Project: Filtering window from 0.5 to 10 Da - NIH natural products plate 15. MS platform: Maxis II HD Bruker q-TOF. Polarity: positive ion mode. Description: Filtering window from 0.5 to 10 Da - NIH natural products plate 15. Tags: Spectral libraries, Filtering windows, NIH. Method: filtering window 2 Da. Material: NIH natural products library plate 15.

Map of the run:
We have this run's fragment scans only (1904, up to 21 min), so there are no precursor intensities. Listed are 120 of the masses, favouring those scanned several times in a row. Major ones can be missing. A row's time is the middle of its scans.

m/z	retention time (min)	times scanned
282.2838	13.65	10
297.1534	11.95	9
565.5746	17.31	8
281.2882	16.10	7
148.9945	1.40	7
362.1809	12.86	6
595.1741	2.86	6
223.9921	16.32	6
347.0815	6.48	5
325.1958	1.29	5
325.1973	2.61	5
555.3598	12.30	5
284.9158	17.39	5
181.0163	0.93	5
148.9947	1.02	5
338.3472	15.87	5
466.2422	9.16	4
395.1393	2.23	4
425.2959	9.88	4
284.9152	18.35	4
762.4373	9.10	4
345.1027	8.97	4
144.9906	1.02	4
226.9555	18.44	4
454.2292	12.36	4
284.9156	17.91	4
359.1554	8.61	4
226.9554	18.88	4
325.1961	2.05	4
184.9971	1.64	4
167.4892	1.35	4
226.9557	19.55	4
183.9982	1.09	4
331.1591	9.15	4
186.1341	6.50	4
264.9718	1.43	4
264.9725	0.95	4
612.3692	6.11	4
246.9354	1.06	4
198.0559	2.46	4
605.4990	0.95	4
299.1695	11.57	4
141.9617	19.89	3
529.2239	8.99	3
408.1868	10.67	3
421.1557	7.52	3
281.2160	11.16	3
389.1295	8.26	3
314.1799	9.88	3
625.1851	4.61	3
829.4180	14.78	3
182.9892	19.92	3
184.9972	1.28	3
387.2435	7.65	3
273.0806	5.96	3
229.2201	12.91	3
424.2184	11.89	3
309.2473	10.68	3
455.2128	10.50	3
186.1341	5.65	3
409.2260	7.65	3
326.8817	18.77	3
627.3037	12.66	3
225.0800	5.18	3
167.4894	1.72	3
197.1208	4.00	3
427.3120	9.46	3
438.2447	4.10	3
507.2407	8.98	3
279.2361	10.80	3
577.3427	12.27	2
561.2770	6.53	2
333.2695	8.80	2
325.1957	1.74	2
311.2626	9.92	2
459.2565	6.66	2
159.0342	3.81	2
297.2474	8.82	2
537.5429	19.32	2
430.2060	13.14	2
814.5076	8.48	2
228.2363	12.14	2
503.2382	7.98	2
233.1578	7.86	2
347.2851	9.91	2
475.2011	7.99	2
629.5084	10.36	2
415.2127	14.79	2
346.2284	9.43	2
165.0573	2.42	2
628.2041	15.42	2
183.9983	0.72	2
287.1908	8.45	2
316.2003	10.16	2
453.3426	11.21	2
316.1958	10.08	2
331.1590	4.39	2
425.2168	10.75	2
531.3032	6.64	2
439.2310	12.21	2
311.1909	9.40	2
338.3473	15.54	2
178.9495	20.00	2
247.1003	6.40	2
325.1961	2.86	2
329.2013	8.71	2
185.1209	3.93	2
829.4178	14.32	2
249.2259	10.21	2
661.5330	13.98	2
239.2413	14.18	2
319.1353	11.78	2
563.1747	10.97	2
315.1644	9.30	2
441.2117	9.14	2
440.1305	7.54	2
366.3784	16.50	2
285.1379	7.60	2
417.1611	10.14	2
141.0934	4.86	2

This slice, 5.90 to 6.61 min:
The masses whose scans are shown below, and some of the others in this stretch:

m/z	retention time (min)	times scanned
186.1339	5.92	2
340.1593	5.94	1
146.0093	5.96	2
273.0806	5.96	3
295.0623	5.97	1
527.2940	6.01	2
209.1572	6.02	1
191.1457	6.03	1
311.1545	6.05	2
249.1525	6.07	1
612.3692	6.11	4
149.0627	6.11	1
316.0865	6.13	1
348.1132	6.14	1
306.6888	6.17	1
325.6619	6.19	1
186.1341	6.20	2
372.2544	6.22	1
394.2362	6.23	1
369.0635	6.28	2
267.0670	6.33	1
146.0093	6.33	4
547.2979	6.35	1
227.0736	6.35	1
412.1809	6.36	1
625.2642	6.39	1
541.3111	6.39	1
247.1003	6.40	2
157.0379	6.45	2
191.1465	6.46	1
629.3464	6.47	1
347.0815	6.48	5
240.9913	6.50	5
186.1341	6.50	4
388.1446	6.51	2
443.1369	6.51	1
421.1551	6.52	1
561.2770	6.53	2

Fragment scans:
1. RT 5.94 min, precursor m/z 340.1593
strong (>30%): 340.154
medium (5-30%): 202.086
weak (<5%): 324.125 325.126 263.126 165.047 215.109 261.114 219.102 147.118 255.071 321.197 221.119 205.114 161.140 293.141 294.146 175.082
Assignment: By mass alone: 161.140 C6H17N4O+, 147.118 C11H15+.

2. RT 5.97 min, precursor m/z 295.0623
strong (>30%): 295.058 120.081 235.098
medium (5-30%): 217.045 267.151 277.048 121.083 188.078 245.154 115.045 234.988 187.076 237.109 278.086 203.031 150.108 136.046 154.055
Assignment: Unassigned.

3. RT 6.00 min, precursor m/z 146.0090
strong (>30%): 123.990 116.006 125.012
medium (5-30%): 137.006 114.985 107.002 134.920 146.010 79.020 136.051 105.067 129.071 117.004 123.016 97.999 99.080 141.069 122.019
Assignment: Unassigned.

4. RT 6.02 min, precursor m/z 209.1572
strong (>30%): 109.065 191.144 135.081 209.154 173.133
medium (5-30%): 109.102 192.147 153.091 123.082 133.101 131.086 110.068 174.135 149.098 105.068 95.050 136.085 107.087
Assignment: Not annotated.

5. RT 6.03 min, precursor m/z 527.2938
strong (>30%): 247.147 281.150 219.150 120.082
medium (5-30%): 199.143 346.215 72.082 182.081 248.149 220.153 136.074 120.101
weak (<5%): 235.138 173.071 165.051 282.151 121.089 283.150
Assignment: [M+H]+ of C28H38N4O6; a weak lead is Bilaid B, CC(C)C(NC(=O)C(N)Cc1ccccc1)C(=O)NC(C(=O)NC(Cc1ccc(O)cc1)C(=O)O)C(C)C or something close to it. (p = 0.63). Class: Carboxylic acids and derivatives.
Peaks: 120.082 C8H10N+; 165.051 C4H9N2O5+; 173.071 C10H9N2O+; 182.081 C9H12NO3+; 199.143 C10H19N2O2+; 219.150 C13H19N2O+; 247.147 C19H19+; 281.150 C14H21N2O4+

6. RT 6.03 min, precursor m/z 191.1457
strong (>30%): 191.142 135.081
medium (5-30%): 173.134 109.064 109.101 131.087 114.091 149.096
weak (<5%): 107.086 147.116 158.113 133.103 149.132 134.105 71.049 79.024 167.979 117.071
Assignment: Composition C13H19O+; not identified further. (p = 1.00).
Peaks: 71.049 C4H7O+; 107.086 C8H11+; 109.064 C7H9O+; 109.101 C8H13+; 135.081 C9H11O+; 147.116 C11H15+; 149.096 C10H13O+; 149.132 C11H17+; 191.142 precursor
Possible structures for C13H18O [M+H]+ (probability): 4-(2,6,6-trimethylcyclohex-2-en-1-ylidene)but-3-en-2-one, CC(=O)C=C=C1C(C)=CCCC1(C)C (0.23); 4-(6,6-dimethyl-2-bicyclo[3.1.1]hept-2-enyl)but-3-en-2-one, CC(=O)C=CC1=CCC2CC1C2(C)C (0.08); other (0.69)

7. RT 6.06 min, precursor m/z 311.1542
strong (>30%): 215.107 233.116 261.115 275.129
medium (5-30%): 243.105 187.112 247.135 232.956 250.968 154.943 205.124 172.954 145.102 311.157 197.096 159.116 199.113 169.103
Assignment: Likely calcium adduct ion: CaC15H27O4+. (p = 0.51)

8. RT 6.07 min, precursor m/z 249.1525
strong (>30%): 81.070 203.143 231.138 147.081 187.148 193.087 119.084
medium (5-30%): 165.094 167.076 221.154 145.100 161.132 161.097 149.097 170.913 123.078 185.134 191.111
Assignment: Precursor loses CH2O2 + H2O to 185.134.

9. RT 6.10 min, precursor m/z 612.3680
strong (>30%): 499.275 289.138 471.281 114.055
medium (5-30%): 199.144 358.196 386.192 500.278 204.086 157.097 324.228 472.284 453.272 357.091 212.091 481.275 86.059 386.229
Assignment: [M+H]+ of C29H49N5O9; probably Destruxin Ed1, CCC(C)C1NC(=O)C2CCCN2C(=O)C(CC(O)CO)OC(=O)CCNC(=O)C(C)N(C)C(=O)C(C(C)C)N(C)C1=O or a near isomer. (p = 0.82). Class: Peptidomimetics.
Peaks: 86.059 C4H8NO+; 114.055 C5H8NO2+; 157.097 C7H13N2O2+; 199.144 C10H19N2O2+; 289.138 C7H21N4O8+; 324.228 C17H30N3O3+; 357.091 C14H17N2O9+; 386.192 C17H28N3O7+; 386.229 C18H32N3O6+; 453.272 C22H37N4O6+; 471.281 C22H39N4O7+; 499.275 C23H39N4O8+

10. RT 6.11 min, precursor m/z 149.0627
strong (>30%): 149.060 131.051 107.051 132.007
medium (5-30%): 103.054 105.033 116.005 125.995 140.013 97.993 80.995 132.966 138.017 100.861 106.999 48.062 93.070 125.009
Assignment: Precursor loses H2O to 131.051, C2H2O to 107.051.

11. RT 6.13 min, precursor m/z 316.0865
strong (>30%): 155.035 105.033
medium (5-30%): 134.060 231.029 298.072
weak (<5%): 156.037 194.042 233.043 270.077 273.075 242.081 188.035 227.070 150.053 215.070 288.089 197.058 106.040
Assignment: C16H14NO6+; most likely C16H13NO6 as [M+H]+. No structure assigned. (p = 0.93).
Peaks: 105.033 C7H5O+; 134.060 C8H8NO+; 155.035 C7H7O4+; 231.029 C12H7O5+; 233.043 C12H9O5+; 298.072 C16H12NO5+

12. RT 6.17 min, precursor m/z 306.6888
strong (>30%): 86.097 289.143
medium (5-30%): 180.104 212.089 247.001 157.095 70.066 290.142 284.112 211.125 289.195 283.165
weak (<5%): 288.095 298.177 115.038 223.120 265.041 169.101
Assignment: By mass alone: 86.097 C5H12N+, 70.066 C4H8N+. Often a marker: 86.097 (leucine or isoleucine immonium); isomers are possible.

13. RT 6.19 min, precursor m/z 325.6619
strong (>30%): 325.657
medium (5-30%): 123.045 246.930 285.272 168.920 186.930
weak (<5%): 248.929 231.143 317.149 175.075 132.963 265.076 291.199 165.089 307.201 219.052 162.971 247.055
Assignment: By mass alone: 123.045 C7H7O2+.

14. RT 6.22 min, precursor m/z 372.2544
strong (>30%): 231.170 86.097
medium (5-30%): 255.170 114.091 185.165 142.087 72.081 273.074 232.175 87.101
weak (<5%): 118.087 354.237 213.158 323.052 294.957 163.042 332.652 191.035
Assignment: C18H34N3O5+; most likely C18H33N3O5 as [M+H]+. No structure assigned. (p = 1.00).
Peaks: 72.081 C4H10N+; 86.097 C5H12N+; 114.091 C6H12NO+; 142.087 C7H12NO2+; 185.165 C10H21N2O+; 231.170 C11H23N2O3+; 255.170 C13H23N2O3+

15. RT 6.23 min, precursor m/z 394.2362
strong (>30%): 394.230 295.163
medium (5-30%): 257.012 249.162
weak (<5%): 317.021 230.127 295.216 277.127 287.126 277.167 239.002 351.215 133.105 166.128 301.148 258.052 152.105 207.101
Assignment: Elutes with scan 14, and together they fit one molecule, C18H33N3O5, as [M+H]+ there and [M+Na]+ here. The ion is then C18H33N3NaO5+.
Peaks: 152.105 C7H15NNaO+; 230.127 C11H17N3NaO+; 295.163 C13H24N2NaO4+; 394.230 precursor

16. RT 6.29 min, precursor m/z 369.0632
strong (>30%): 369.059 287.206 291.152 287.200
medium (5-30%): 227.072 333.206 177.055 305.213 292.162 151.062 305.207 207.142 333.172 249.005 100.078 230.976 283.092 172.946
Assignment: Best ion formula, uncertain: C17H14NaO8+. This scan alone may not settle the call.

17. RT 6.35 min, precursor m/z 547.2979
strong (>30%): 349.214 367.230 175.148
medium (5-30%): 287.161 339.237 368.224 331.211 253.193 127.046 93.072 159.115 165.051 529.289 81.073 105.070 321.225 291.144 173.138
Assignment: Precursor loses C6H12O6 to 367.230. By mass alone: 105.070 C8H9+. Ranked ion formulas (unconfirmed): C28H43N4O5S+ 0.16.

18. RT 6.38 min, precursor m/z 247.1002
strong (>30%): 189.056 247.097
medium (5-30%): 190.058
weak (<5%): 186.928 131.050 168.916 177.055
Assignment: C14H15O4+; most likely C14H14O4 as [M+H]+. No structure assigned. (p = 0.87).
Peaks: 189.056 C11H9O3+; 247.097 precursor
Possible structures for C14H14O4 [M+H]+ (probability): Diallyl phthalate, C=CCOC(=O)c1ccccc1C(=O)OCC=C (0.24); bis(prop-2-enyl) benzene-1,4-dicarboxylate, C=CCOC(=O)c1ccc(C(=O)OCC=C)cc1 (0.03); other (0.73)

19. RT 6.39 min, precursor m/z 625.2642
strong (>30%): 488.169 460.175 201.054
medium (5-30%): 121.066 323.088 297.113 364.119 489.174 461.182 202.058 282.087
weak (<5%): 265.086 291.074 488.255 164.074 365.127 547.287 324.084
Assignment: C36H37N2O8+; most likely C36H36N2O8 as [M+H]+. No structure assigned. (p = 0.97).
Peaks: 121.066 C8H9O+; 201.054 C12H9O3+; 265.086 C17H13O3+; 297.113 C18H17O4+; 364.119 C21H18NO5+; 460.175 C27H26NO6+; 488.169 C28H26NO7+
Possible structures for C36H36N2O8 [M+H]+ (probability): Cannabisin D, COc1cc(C2c3cc(O)c(OC)cc3C=C(C(=O)NCCc3ccc(O)cc3)C2C(=O)NCCc2ccc(O)cc2)ccc1O (0.11); COc1cc(C2c3cc(O)c(OC)cc3C(=CC(=O)NCCc3ccc(O)cc3)C2C(=O)NCCc2ccc(O)cc2)ccc1O (0.05); Grossamide or its isomer, COc1cc(C2Oc3c(OC)cc(C=CC(=O)NCCc4ccc(O)cc4)cc3C2C(=O)NCCc2ccc(O)cc2)ccc1O (0.03); COc1cc(C=C(C(=O)NCCc2ccc(O)cc2)C(=Cc2ccc(O)c(OC)c2)C(=O)NCCc2ccc(O)cc2)ccc1O (0.03); other (0.78)

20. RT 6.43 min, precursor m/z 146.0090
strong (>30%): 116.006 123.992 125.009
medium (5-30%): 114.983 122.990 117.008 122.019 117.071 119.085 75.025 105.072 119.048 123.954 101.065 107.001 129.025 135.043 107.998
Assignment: Unassigned.

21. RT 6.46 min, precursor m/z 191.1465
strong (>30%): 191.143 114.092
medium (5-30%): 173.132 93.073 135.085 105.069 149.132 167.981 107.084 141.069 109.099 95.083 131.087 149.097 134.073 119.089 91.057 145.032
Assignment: Not annotated.

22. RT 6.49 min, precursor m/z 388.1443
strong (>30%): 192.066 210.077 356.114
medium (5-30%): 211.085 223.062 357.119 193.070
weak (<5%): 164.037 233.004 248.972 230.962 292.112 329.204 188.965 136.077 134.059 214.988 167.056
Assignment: [M+H]+ of C20H21NO7; best candidate, uncertain: CC=Cc1[nH]cc(C(=O)c2c(OC)cc(OC)cc2C(=O)OC)c(=O)c1OC. (p = 0.57).
Peaks: 192.066 C10H10NO3+; 210.077 C10H12NO4+; 223.062 C11H11O5+; 356.114 C19H18NO6+
Possible structures for C20H21NO7 [M+H]+ (probability): CC=Cc1[nH]cc(C(=O)c2c(OC)cc(OC)cc2C(=O)OC)c(=O)c1OC (0.57); other (0.43)

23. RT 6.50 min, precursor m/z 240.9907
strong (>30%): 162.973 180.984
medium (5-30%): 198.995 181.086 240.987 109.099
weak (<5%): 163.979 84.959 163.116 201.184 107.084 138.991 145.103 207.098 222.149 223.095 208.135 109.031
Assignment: Likely inorganic or metal-containing ion. (p = 0.80)

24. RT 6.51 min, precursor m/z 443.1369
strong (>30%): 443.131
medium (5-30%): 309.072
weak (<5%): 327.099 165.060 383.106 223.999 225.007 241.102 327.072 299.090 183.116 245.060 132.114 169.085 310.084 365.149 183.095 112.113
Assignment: Best ion formula, uncertain: C21H24NaO9+. This scan alone may not settle the call. (p = 0.85).
Peaks: 169.085 C7H14NaO3+; 183.116 C14H15+; 241.102 C19H13+; 245.060 C15H10NaO2+; 309.072 C16H14NaO5+; 327.072 C14H15O9+; 443.131 precursor

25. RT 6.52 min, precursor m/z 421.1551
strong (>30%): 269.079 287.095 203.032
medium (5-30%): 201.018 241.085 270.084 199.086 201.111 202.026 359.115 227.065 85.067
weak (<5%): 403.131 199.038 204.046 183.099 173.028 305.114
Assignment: Best ion formula, uncertain: C21H25O9+. This scan alone may not settle the call. (p = 0.67).
Peaks: 199.038 C12H7O3+; 241.085 C15H13O3+; 269.079 C16H13O4+; 359.115 C19H19O7+

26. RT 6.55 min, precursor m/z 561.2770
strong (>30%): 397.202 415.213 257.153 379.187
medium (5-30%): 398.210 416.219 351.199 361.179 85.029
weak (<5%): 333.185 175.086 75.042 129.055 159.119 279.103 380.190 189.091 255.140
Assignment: C30H41O10+; most likely C30H40O10 as [M+H]+. No structure assigned. This scan alone may not settle the call. (p = 0.81).
Peaks: 85.029 C4H5O2+; 257.153 C17H21O2+; 333.185 C23H25O2+; 351.199 C23H27O3+; 397.202 C24H29O5+; 415.213 C24H31O6+

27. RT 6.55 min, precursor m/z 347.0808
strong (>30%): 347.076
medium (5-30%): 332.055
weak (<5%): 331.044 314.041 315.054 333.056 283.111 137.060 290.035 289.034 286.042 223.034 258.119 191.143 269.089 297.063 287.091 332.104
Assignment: Best ion formula, uncertain: C17H15O8+. (p = 0.80). Class: Flavonoids.
Peaks: 137.060 C8H9O2+; 289.034 C14H9O7+; 297.063 C13H13O8+; 331.044 C16H11O8+; 347.076 precursor

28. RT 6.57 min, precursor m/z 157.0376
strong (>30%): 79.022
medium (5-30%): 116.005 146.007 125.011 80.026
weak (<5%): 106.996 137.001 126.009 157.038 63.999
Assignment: Composition C4H13O2S2+; not identified further. (p = 0.97).
Peaks: 79.022 C2H7OS+

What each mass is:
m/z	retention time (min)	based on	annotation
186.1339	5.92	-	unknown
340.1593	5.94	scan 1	unknown
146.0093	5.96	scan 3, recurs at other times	unknown (perhaps background, or a peak's tail)
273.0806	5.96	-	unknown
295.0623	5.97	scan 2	unknown
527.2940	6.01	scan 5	tentatively Bilaid B or an isomer, C28H38N4O6 [M+H]+
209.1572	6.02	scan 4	unknown
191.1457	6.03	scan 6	C13H19O+
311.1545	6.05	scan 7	probably a calcium adduct ion
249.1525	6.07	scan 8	unknown
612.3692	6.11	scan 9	likely Destruxin Ed1 or an isomer, C29H49N5O9 [M+H]+
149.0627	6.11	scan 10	unknown
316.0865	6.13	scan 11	probably C16H13NO6 [M+H]+
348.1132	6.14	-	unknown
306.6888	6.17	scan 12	unknown
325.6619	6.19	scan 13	unknown
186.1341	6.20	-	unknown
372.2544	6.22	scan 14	probably C18H33N3O5 [M+H]+
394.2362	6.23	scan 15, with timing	probably [M+Na]+ of the molecule that gives 372.2544 (C18H33N3O5)
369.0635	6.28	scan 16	tentatively C17H14NaO8+
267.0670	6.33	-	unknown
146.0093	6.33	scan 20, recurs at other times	unknown (perhaps background, or a peak's tail)
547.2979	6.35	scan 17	unknown
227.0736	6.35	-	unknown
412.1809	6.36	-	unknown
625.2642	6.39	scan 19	probably C36H36N2O8 [M+H]+
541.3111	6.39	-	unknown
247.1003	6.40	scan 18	probably C14H14O4 [M+H]+
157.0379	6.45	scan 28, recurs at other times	C4H13O2S2+ (perhaps background, or a peak's tail)
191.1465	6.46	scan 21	unknown
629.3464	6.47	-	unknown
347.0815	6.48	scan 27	tentatively C17H15O8+
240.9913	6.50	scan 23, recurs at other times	probably an inorganic or metal-containing ion (perhaps background, or a peak's tail)
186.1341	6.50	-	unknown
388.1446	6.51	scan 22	tentatively CC=Cc1[nH]cc(C(=O)c2c(OC)cc(OC)cc2C(=O)OC)c(=O)c1OC, C20H21NO7 [M+H]+
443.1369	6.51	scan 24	tentatively C21H24NaO9+
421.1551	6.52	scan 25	tentatively C21H25O9+
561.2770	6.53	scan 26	probably C30H40O10 [M+H]+

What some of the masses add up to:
- At 6.22 min, 2 masses probably come from one molecule, C18H33N3O5: 372.2544 [M+H]+ and 394.2362 [M+Na]+.